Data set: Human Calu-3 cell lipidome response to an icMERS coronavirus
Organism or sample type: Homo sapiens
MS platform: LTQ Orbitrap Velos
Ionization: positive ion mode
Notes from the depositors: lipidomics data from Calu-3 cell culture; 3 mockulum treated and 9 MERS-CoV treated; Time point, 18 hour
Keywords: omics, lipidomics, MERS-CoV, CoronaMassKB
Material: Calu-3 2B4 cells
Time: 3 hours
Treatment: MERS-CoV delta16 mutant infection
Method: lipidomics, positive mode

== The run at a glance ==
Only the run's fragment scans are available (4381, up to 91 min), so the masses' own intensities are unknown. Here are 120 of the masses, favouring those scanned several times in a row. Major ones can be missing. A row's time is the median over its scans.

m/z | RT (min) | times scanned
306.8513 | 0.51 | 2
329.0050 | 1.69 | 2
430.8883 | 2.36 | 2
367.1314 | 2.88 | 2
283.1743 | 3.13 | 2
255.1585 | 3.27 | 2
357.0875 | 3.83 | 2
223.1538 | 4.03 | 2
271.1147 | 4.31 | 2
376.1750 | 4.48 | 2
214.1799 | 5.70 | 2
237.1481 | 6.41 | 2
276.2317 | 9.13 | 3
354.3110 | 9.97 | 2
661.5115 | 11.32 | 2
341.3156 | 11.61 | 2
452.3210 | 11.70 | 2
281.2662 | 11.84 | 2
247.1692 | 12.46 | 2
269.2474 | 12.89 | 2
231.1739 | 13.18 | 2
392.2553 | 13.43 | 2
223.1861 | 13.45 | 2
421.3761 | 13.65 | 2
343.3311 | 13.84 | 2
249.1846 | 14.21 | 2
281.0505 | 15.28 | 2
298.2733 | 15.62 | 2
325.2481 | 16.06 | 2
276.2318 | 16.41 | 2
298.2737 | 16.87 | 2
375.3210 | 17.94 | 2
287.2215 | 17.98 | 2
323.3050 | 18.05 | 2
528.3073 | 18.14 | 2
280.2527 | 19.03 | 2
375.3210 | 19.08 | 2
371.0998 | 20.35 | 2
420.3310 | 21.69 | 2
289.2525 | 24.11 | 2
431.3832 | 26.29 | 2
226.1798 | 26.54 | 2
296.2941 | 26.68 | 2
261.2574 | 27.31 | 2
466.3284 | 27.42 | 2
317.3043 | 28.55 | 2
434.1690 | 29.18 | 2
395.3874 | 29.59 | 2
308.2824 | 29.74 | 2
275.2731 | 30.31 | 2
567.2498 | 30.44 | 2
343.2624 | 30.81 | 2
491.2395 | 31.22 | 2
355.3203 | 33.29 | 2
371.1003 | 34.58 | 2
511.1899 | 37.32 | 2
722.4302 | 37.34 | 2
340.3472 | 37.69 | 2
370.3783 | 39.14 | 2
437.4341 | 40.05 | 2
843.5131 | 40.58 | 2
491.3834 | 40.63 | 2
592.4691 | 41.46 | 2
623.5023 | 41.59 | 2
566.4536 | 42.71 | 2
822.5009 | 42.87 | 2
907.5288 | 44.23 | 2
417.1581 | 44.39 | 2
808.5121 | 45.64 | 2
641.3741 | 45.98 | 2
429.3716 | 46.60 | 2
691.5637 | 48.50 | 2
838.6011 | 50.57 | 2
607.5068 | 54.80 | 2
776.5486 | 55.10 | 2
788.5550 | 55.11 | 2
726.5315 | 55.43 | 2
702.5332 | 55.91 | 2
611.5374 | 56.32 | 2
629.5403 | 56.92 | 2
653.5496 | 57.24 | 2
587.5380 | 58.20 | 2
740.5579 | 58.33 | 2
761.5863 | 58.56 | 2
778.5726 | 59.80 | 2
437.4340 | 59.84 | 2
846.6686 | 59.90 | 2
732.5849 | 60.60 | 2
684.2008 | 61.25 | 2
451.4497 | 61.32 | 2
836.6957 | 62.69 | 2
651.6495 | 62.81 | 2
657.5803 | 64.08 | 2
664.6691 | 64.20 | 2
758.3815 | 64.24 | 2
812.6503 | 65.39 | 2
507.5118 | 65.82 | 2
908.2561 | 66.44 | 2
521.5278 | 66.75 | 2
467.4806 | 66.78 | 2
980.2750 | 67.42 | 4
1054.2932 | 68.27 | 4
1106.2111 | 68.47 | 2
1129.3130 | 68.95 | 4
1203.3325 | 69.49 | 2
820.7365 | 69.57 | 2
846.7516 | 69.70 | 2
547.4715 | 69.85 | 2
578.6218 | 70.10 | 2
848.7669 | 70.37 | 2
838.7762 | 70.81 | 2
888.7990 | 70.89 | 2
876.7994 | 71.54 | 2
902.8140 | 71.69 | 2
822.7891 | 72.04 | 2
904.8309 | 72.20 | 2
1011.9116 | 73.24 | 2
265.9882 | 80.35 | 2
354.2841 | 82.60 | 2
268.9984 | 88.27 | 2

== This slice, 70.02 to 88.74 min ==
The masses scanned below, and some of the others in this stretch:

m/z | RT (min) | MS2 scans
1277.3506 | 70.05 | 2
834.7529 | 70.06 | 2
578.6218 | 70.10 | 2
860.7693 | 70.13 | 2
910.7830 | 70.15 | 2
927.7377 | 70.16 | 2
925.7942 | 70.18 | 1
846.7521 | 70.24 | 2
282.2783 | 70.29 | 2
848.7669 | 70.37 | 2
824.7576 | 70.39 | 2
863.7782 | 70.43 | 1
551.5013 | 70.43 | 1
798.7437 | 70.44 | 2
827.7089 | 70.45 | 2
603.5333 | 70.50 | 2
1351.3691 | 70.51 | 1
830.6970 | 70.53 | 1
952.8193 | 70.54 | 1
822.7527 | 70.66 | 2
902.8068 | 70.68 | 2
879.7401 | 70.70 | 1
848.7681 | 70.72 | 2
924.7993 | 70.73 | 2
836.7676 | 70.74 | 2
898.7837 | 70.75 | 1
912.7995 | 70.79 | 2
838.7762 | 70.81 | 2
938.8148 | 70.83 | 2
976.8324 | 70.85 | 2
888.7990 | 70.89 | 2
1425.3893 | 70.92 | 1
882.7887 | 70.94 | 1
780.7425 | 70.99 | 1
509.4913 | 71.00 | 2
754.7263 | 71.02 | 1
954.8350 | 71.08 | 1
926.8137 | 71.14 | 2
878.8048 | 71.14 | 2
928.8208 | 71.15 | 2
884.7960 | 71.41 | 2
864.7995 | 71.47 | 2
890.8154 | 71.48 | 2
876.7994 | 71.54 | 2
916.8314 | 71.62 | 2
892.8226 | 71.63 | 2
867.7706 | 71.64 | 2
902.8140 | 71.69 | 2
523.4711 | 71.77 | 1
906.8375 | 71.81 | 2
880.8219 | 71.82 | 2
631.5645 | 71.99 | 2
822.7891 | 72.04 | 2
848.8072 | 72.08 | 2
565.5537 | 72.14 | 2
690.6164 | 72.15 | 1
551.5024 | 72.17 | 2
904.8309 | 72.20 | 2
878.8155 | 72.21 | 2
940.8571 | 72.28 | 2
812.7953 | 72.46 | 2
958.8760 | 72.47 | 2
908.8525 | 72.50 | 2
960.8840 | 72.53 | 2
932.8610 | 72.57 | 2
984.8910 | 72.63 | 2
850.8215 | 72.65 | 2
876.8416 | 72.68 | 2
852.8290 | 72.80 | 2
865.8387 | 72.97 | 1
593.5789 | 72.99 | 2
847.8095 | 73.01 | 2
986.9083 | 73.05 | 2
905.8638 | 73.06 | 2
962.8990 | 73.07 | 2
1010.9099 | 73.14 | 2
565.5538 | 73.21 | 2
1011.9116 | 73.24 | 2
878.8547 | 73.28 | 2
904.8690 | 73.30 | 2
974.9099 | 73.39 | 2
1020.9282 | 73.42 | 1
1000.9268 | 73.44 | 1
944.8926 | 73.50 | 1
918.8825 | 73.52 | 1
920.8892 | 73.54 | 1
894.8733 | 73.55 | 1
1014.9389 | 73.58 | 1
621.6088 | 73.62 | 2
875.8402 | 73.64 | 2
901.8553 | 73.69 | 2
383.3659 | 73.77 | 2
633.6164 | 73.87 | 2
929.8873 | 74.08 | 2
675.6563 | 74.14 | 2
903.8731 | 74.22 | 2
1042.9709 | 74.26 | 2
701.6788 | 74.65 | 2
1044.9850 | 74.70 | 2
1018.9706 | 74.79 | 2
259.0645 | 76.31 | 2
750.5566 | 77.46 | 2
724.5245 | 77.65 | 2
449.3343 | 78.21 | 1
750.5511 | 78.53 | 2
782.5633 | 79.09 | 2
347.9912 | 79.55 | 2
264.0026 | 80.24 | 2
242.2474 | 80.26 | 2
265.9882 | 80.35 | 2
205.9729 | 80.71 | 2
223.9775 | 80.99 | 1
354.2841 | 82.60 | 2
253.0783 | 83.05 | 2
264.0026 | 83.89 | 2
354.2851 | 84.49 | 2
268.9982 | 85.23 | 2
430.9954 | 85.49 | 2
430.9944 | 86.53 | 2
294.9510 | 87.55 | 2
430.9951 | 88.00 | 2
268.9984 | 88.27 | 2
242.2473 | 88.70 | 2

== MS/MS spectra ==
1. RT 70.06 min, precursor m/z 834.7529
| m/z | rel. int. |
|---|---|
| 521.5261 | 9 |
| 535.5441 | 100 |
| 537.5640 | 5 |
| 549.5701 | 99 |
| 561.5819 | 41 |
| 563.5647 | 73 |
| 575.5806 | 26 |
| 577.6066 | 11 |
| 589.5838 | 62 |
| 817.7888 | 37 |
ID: Best ion formula, uncertain: C52H100NO6+.

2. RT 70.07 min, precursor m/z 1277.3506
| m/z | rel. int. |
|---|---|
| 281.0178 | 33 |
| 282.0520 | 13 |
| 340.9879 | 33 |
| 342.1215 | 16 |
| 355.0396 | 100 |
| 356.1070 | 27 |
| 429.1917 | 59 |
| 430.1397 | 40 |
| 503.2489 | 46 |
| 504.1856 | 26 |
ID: Reads as siloxane background ion. This scan alone may not settle the call. Estimated probability 0.93.

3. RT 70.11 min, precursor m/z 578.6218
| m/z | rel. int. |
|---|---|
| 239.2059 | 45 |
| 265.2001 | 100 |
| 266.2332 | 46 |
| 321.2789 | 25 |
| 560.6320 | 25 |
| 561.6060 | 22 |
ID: Ion formula C39H80NO+; adduct and structure open. This scan alone may not settle the call.

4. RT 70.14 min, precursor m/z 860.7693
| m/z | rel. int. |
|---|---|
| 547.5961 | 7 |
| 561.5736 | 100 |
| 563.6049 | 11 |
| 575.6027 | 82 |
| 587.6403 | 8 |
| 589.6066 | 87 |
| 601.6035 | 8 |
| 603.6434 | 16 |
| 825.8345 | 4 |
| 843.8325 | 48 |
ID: Best ion formula, uncertain: C54H102NO6+. This scan alone may not settle the call.

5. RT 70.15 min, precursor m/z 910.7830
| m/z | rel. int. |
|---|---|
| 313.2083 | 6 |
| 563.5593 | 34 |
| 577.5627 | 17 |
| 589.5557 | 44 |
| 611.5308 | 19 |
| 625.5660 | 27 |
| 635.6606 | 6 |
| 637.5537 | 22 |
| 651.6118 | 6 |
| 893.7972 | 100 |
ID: Best ion formula, uncertain: C58H104NO6+.

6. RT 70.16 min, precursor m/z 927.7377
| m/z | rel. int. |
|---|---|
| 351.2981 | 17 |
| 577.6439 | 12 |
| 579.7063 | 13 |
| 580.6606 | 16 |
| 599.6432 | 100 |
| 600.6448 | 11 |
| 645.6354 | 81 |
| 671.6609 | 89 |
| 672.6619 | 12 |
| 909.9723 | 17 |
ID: Ion formula C59H100NaO6+; adduct and structure open. This scan alone may not settle the call.

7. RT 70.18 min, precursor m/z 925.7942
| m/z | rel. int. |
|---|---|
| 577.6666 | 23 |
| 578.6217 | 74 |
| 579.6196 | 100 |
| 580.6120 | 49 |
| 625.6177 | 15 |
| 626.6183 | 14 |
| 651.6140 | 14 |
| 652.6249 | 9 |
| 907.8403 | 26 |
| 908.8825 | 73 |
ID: Best ion formula, uncertain: C58H105N2O6+. This ion alone may not settle the call. Estimated probability 0.63.
Peaks: 578.6217: C39H80NO+; 579.6196: C38H79N2O+; 652.6249: C41H82NO4+

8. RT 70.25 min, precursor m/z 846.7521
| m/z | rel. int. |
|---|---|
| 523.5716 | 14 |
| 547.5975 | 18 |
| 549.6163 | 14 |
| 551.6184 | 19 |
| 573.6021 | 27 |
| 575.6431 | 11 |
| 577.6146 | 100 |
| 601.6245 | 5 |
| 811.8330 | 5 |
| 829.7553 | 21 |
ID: Best ion formula, uncertain: C53H100NO6+.

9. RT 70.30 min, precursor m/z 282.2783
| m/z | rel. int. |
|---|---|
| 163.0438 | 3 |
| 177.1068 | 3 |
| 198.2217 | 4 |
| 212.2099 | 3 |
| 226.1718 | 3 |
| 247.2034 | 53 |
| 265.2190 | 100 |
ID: Best ion formula, uncertain: C18H36NO+. Some main peaks are unassigned, so the spectrum may be mixed.

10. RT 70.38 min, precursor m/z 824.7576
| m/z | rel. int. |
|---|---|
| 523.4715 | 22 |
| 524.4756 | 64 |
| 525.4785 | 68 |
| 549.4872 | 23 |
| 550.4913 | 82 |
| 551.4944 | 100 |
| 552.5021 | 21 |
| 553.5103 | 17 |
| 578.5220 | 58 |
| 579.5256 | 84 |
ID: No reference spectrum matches. No formula scored well.

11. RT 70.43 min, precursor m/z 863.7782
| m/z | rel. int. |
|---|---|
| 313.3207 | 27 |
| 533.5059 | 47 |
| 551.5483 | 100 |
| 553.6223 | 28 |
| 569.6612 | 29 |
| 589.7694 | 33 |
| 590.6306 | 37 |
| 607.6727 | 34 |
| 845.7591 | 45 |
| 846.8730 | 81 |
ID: Best ion formula, uncertain: C53H103N2O6+. This ion alone may not settle the call.

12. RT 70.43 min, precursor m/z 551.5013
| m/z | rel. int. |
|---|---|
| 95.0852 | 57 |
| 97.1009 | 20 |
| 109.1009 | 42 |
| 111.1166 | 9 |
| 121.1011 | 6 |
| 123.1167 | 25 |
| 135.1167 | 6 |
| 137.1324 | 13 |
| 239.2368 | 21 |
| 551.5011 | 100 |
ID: Best ion formula, uncertain: C35H67O4+. This scan alone may not settle the call. Estimated probability 0.81.
Peaks: 95.0852: C7H11+; 97.1009: C7H13+; 109.1009: C8H13+; 111.1166: C8H15+; 121.1011: C9H13+; 123.1167: C9H15+; 135.1167: C10H15+; 137.1324: C10H17+; 239.2368: C16H31O+; 551.5011: precursor

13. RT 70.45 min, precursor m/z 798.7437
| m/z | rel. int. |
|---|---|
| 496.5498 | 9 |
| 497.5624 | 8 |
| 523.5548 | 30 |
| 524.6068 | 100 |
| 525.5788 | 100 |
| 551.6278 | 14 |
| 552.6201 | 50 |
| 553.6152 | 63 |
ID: Best ion formula, uncertain: C49H98NO6+. The selected precursor is its M+2 isotope peak.

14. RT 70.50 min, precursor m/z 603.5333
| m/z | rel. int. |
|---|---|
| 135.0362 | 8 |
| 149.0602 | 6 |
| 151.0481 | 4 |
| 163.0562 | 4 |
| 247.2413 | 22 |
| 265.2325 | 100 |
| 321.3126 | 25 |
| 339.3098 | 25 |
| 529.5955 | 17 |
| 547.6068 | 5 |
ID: Best ion formula, uncertain: C39H71O4+.

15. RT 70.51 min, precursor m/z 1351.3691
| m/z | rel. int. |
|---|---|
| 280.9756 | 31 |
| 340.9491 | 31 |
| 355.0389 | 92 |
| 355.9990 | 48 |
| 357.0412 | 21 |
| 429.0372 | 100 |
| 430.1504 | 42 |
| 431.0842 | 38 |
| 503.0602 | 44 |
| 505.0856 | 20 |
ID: Reads as siloxane background ion. This scan alone may not settle the call. Estimated probability 0.93.

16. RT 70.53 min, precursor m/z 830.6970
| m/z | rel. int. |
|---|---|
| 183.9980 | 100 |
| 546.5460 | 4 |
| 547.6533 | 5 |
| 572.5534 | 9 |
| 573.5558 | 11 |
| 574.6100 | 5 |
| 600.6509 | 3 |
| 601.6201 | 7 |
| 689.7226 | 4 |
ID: Best ion formula, uncertain: C48H97NO7P+. This scan alone may not settle the call.

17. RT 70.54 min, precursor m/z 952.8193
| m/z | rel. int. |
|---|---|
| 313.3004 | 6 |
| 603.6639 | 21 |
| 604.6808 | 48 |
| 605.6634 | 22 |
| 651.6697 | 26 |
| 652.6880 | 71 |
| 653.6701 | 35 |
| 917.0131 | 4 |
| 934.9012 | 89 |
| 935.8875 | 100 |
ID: Best ion formula, uncertain: C61H108NO6+. The selected precursor is its M+2 isotope peak.

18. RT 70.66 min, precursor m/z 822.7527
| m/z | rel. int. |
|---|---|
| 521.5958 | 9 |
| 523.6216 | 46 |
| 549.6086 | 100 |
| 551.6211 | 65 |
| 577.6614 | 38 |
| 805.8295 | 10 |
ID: Ion formula C51H100NO6+; adduct and structure open. This scan alone may not settle the call.

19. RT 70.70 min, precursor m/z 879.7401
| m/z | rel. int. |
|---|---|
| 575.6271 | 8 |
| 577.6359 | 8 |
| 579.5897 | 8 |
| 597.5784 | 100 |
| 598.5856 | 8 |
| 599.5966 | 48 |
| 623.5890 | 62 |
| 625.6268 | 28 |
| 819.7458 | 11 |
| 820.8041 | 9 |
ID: C55H100NaO6+; most likely C55H100O6 as [M+Na]+. No structure assigned. Estimated probability 0.92. Class: Glycerolipids. This scan alone may not settle the call.
Peaks: 597.5784: C38H77O4+; 599.5966: C38H79O4+; 819.7458: C52H99O6+

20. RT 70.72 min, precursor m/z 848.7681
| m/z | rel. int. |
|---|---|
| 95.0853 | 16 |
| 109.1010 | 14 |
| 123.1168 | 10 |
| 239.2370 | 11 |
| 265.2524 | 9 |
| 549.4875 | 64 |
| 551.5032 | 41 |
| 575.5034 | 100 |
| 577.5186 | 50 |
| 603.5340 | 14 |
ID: [M+NH4]+ of TG 50:2, C53H98O6 (rule-based lipid annotation). Only the total of carbons and double bonds is known.
Peaks: 95.0853: C7H11+; 109.1010: C8H13+; 123.1168: C9H15+; 239.2370: C16H31O+; 265.2524: C18H33O+; 549.4875: C35H65O4+; 551.5032: C35H67O4+; 575.5034: C37H67O4+; 577.5186: C37H69O4+; 603.5340: C39H71O4+

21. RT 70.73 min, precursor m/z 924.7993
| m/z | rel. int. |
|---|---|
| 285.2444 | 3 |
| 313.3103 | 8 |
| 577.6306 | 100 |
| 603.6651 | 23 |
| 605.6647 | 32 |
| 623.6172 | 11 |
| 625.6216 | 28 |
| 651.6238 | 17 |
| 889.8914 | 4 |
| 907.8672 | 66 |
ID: Ion formula C59H106NO6+; adduct and structure open. This scan alone may not settle the call.

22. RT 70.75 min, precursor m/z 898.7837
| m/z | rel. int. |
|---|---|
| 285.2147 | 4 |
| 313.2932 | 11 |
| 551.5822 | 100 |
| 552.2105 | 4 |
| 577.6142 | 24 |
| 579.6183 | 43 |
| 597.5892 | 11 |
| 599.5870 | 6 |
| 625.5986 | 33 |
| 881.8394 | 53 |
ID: Best ion formula, uncertain: C57H104NO6+.

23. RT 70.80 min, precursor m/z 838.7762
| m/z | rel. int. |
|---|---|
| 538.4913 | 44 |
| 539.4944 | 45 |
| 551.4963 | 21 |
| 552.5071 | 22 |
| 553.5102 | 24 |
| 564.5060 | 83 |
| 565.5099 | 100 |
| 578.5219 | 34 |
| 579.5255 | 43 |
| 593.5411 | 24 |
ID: Best ion formula, uncertain: C52H102NO6+. The selected precursor is its M+2 isotope peak.

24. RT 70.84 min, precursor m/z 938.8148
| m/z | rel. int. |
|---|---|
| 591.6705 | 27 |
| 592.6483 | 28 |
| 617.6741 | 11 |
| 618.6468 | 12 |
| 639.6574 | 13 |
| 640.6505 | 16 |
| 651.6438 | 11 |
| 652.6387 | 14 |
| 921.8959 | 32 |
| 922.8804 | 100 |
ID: Best ion formula, uncertain: C60H108NO6+. This scan alone may not settle the call.

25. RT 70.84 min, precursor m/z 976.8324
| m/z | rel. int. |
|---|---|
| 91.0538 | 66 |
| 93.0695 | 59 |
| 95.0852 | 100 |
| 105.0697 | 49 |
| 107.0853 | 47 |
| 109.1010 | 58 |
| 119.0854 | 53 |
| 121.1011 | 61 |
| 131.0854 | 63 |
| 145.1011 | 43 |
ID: Best ion formula, uncertain: C63H110NO6+.
Peaks: 91.0538: C7H7+; 93.0695: C7H9+; 95.0852: C7H11+; 105.0697: C8H9+; 107.0853: C8H11+; 109.1010: C8H13+; 119.0854: C9H11+; 121.1011: C9H13+; 131.0854: C10H11+; 145.1011: C11H13+

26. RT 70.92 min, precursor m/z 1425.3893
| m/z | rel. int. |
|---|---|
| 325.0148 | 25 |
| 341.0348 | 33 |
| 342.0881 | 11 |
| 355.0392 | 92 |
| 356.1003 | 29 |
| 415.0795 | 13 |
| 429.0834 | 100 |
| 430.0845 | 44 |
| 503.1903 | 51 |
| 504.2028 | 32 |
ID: Reads as siloxane background ion. This scan alone may not settle the call. Estimated probability 0.93.

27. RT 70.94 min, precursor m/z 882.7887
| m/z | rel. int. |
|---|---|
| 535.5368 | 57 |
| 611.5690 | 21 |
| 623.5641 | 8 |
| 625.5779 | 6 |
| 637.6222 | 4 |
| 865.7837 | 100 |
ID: Best ion formula, uncertain: C57H104NO5+. This scan alone may not settle the call. Estimated probability 0.75.
Peaks: 865.7837: C57H103NO4+•

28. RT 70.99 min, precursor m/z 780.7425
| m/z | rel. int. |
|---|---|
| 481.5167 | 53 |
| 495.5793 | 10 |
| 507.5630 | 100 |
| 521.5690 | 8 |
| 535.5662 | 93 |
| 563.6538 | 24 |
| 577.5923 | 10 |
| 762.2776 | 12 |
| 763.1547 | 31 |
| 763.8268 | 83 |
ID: Best ion formula, uncertain: C49H98NO5+.

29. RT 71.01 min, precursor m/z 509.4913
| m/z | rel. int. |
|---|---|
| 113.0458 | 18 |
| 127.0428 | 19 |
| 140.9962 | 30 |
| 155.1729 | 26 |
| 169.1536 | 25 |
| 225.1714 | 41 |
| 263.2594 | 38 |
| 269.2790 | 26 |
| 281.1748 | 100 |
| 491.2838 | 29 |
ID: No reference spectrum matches. No formula scored well.

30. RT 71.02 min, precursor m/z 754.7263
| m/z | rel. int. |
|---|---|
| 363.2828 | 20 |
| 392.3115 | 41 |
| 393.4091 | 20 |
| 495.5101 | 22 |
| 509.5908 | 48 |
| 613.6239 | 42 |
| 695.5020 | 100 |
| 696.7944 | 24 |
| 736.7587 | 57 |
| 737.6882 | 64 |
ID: Best ion formula, uncertain: C47H96NO5+.

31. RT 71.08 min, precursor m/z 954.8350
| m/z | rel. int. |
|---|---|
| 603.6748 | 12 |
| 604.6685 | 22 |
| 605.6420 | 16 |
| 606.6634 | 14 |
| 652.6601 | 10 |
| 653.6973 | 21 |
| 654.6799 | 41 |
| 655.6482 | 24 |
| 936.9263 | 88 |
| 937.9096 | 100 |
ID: Best ion formula, uncertain: C61H110NO6+. The selected precursor is its M+2 isotope peak.

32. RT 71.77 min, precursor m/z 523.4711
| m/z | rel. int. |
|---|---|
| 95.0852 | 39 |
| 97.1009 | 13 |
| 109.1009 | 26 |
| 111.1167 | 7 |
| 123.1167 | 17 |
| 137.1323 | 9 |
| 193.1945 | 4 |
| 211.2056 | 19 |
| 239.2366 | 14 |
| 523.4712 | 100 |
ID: Ion formula C33H63O4+; adduct and structure open. Estimated probability 0.96.
Peaks: 95.0852: C7H11+; 97.1009: C7H13+; 109.1009: C8H13+; 111.1167: C8H15+; 123.1167: C9H15+; 137.1323: C10H17+; 193.1945: C14H25+; 211.2056: C14H27O+; 239.2366: C16H31O+; 523.4712: precursor

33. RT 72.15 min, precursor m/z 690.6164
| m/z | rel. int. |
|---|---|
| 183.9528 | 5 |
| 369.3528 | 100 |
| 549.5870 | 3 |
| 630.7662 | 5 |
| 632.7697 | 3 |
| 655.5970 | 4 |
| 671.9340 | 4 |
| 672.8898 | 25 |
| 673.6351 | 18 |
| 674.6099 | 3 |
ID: CE 20:4, C47H76O2, [M+NH4]+; cholesteryl ester by its class-specific fragments. The chain is known only by its carbons and double bonds.
Peaks: 369.3528: C27H45+

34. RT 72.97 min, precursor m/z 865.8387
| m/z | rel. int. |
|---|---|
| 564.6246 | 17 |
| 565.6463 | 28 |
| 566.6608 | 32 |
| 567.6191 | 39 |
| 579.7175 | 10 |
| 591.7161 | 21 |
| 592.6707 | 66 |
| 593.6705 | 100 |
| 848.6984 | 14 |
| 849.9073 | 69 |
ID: Best ion formula, uncertain: C55H110NO5+. The selected precursor is its M+1 isotope peak.

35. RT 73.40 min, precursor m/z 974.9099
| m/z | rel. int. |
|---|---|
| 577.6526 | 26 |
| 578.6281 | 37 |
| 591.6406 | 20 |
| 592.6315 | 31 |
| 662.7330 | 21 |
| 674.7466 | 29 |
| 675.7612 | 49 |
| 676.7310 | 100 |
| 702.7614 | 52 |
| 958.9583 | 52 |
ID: Best ion formula, uncertain: C62H120NO6+. Estimated probability 0.79. Class: Glycerolipids.
Peaks: 591.6406: C41H83O+; 676.7310: C46H94NO+

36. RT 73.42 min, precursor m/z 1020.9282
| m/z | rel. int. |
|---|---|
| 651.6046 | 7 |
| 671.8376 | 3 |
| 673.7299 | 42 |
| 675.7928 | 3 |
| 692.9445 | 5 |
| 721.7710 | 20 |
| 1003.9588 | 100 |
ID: Best ion formula, uncertain: C67H122NO5+. This scan alone may not settle the call.

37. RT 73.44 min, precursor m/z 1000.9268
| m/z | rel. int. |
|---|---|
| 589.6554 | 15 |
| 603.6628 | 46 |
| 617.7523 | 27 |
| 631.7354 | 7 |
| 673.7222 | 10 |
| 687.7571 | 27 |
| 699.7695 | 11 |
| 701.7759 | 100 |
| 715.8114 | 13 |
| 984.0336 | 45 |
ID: Best ion formula, uncertain: C64H122NO6+. This scan alone may not settle the call.

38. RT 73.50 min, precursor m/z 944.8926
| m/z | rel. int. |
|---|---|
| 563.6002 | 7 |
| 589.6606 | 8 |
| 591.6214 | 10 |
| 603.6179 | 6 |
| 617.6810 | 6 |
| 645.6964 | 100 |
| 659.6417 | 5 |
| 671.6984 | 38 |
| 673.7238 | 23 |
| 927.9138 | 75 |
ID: Best ion formula, uncertain: C61H116NO5+. The selected precursor is its M+2 isotope peak.

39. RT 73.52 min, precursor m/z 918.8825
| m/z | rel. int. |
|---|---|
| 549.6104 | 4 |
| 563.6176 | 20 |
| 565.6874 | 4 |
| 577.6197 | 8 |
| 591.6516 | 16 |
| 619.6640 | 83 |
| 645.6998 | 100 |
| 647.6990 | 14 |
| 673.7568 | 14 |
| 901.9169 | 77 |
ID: Best ion formula, uncertain: C59H116NO5+. This scan alone may not settle the call.

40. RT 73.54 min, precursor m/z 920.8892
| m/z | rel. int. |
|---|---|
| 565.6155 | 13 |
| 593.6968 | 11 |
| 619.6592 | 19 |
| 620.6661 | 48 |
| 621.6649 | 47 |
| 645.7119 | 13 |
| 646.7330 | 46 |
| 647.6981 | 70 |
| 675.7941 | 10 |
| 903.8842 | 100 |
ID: Best ion formula, uncertain: C59H116NO5+. The selected precursor is its M+2 isotope peak.

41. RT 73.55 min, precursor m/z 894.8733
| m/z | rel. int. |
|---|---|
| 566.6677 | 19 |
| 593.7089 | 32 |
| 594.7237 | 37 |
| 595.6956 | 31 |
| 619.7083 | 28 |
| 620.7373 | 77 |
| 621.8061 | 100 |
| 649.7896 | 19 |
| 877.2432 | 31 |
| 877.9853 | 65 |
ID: Best ion formula, uncertain: C57H114NO5+. The selected precursor is its M+2 isotope peak.

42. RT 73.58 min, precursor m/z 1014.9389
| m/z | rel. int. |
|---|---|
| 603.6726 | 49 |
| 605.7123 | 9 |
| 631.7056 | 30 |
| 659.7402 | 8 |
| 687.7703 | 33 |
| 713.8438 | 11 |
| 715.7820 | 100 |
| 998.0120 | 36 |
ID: Best ion formula, uncertain: C65H124NO6+. This scan alone may not settle the call.

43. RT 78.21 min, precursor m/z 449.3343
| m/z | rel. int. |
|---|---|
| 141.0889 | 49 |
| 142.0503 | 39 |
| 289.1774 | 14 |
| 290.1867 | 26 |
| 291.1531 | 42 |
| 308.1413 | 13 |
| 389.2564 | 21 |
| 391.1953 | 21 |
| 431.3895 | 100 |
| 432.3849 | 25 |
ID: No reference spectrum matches. No formula scored well. Low-mass fragments fit 142.0503 C6H8NO3+.

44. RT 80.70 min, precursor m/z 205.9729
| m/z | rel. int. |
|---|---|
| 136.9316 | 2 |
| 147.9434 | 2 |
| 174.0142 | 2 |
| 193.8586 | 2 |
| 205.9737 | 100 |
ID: Reads as inorganic or metal-containing ion. Estimated probability 0.65.

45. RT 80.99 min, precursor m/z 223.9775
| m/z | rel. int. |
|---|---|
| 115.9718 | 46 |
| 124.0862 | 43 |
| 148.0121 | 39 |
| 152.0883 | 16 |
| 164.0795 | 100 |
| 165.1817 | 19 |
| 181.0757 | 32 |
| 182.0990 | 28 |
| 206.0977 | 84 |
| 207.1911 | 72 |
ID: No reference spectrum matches. No formula scored well.

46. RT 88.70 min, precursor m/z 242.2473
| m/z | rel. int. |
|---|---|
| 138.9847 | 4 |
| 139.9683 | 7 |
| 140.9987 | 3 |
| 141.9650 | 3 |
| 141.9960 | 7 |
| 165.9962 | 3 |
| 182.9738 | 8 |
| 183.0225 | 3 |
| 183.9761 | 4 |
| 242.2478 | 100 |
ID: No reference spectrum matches. No formula scored well.

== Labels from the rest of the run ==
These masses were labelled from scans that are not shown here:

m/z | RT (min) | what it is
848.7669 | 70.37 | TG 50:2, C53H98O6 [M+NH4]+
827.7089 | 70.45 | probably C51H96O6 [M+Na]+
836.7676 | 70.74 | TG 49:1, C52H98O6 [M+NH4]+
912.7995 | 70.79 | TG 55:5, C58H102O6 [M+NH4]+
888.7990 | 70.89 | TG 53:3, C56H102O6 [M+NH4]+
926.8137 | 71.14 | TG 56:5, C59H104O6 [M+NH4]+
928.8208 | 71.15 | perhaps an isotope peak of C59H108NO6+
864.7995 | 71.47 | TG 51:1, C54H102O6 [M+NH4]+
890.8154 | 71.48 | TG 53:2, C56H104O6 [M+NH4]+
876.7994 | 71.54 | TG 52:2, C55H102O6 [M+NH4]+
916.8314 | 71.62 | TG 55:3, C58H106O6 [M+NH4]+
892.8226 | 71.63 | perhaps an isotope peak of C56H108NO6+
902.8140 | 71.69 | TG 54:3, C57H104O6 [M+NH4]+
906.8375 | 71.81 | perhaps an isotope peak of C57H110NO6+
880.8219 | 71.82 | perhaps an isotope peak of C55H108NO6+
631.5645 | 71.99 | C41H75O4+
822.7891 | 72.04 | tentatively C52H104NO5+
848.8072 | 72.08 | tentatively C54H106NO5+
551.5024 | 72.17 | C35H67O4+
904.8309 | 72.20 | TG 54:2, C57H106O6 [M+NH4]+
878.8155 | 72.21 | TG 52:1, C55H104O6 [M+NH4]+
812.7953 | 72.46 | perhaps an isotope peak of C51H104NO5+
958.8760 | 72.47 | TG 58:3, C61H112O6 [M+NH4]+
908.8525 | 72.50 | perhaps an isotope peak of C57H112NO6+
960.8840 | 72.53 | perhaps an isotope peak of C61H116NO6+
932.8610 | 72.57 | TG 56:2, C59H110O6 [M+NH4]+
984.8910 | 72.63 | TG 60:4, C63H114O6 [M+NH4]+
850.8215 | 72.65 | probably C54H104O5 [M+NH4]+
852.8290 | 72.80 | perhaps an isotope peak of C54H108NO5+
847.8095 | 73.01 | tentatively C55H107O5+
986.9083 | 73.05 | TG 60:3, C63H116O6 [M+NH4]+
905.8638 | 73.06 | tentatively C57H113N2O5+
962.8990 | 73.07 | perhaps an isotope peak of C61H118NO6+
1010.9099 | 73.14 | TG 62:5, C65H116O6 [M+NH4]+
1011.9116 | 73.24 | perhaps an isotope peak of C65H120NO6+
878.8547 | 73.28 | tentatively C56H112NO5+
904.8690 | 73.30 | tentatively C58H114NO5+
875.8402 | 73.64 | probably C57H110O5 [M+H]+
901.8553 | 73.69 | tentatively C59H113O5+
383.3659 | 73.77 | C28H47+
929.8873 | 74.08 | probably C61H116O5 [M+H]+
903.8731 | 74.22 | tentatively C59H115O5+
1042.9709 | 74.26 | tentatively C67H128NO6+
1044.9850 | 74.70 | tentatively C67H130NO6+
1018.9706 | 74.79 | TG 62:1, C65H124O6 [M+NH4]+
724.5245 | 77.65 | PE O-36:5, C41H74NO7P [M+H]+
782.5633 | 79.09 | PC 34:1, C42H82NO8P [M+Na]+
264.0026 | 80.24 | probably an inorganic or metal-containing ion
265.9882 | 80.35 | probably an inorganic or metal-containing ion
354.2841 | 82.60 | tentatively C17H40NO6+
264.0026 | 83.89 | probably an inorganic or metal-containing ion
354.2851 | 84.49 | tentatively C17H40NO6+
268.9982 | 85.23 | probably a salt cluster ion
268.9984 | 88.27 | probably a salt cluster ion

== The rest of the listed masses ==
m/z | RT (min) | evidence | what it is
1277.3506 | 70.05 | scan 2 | probably a siloxane background ion
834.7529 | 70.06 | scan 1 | tentatively C52H100NO6+
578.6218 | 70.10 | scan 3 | probably C39H80NO+
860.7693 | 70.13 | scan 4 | tentatively C54H102NO6+
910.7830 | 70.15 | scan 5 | tentatively C58H104NO6+
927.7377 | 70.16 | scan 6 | probably C59H100NaO6+
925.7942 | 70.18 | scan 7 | tentatively C58H105N2O6+
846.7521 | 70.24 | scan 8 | tentatively C53H100NO6+
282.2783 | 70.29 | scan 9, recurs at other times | tentatively C18H36NO+ (the spectrum may be mixed) (perhaps background, or a peak's tail)
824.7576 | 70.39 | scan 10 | unassigned
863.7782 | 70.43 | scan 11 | tentatively C53H103N2O6+
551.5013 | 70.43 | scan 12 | tentatively C35H67O4+
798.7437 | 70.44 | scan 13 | perhaps an isotope peak of C49H98NO6+
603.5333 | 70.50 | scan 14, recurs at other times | tentatively C39H71O4+ (perhaps background, or a peak's tail)
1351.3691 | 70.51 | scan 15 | probably a siloxane background ion
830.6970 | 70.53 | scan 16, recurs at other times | tentatively C48H97NO7P+ (perhaps background, or a peak's tail)
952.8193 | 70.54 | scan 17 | perhaps an isotope peak of C61H108NO6+
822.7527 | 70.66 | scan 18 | probably C51H100NO6+
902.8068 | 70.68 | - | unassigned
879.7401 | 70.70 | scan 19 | probably C55H100O6 [M+Na]+
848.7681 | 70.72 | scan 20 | TG 50:2, C53H98O6 [M+NH4]+
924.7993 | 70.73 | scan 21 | probably C59H106NO6+
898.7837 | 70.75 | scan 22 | tentatively C57H104NO6+
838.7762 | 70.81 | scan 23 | perhaps an isotope peak of C52H102NO6+
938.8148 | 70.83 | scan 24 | tentatively C60H108NO6+
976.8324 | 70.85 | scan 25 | tentatively C63H110NO6+
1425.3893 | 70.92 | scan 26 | probably a siloxane background ion
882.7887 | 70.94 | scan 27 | tentatively C57H104NO5+
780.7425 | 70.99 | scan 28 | tentatively C49H98NO5+
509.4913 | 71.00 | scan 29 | unassigned
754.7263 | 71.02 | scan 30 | tentatively C47H96NO5+
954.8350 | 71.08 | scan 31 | perhaps an isotope peak of C61H110NO6+
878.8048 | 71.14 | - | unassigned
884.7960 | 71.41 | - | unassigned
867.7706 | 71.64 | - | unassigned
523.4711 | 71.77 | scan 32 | C33H63O4+
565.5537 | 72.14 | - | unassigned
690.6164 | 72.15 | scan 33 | CE 20:4, C47H76O2 [M+NH4]+
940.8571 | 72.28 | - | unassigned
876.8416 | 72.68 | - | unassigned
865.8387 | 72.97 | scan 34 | perhaps an isotope peak of C55H110NO5+
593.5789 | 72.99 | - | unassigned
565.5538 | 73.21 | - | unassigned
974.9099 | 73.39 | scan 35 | tentatively C62H120NO6+
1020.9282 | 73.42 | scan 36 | tentatively C67H122NO5+
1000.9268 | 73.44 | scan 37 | tentatively C64H122NO6+
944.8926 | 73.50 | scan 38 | perhaps an isotope peak of C61H116NO5+
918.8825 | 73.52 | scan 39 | tentatively C59H116NO5+
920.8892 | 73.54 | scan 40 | perhaps an isotope peak of C59H116NO5+
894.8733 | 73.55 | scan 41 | perhaps an isotope peak of C57H114NO5+
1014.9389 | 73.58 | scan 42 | tentatively C65H124NO6+
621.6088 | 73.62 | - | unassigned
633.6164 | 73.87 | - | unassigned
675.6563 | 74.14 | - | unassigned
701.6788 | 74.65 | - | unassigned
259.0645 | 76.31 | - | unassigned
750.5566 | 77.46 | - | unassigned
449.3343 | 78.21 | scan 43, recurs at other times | unassigned (perhaps background, or a peak's tail)
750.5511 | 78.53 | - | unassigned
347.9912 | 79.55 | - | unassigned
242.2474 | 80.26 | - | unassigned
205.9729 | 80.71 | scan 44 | probably an inorganic or metal-containing ion
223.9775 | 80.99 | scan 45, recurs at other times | unassigned (perhaps background, or a peak's tail)
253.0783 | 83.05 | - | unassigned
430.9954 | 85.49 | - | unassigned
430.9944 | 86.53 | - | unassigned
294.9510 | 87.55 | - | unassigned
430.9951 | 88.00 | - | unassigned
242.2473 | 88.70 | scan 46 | unassigned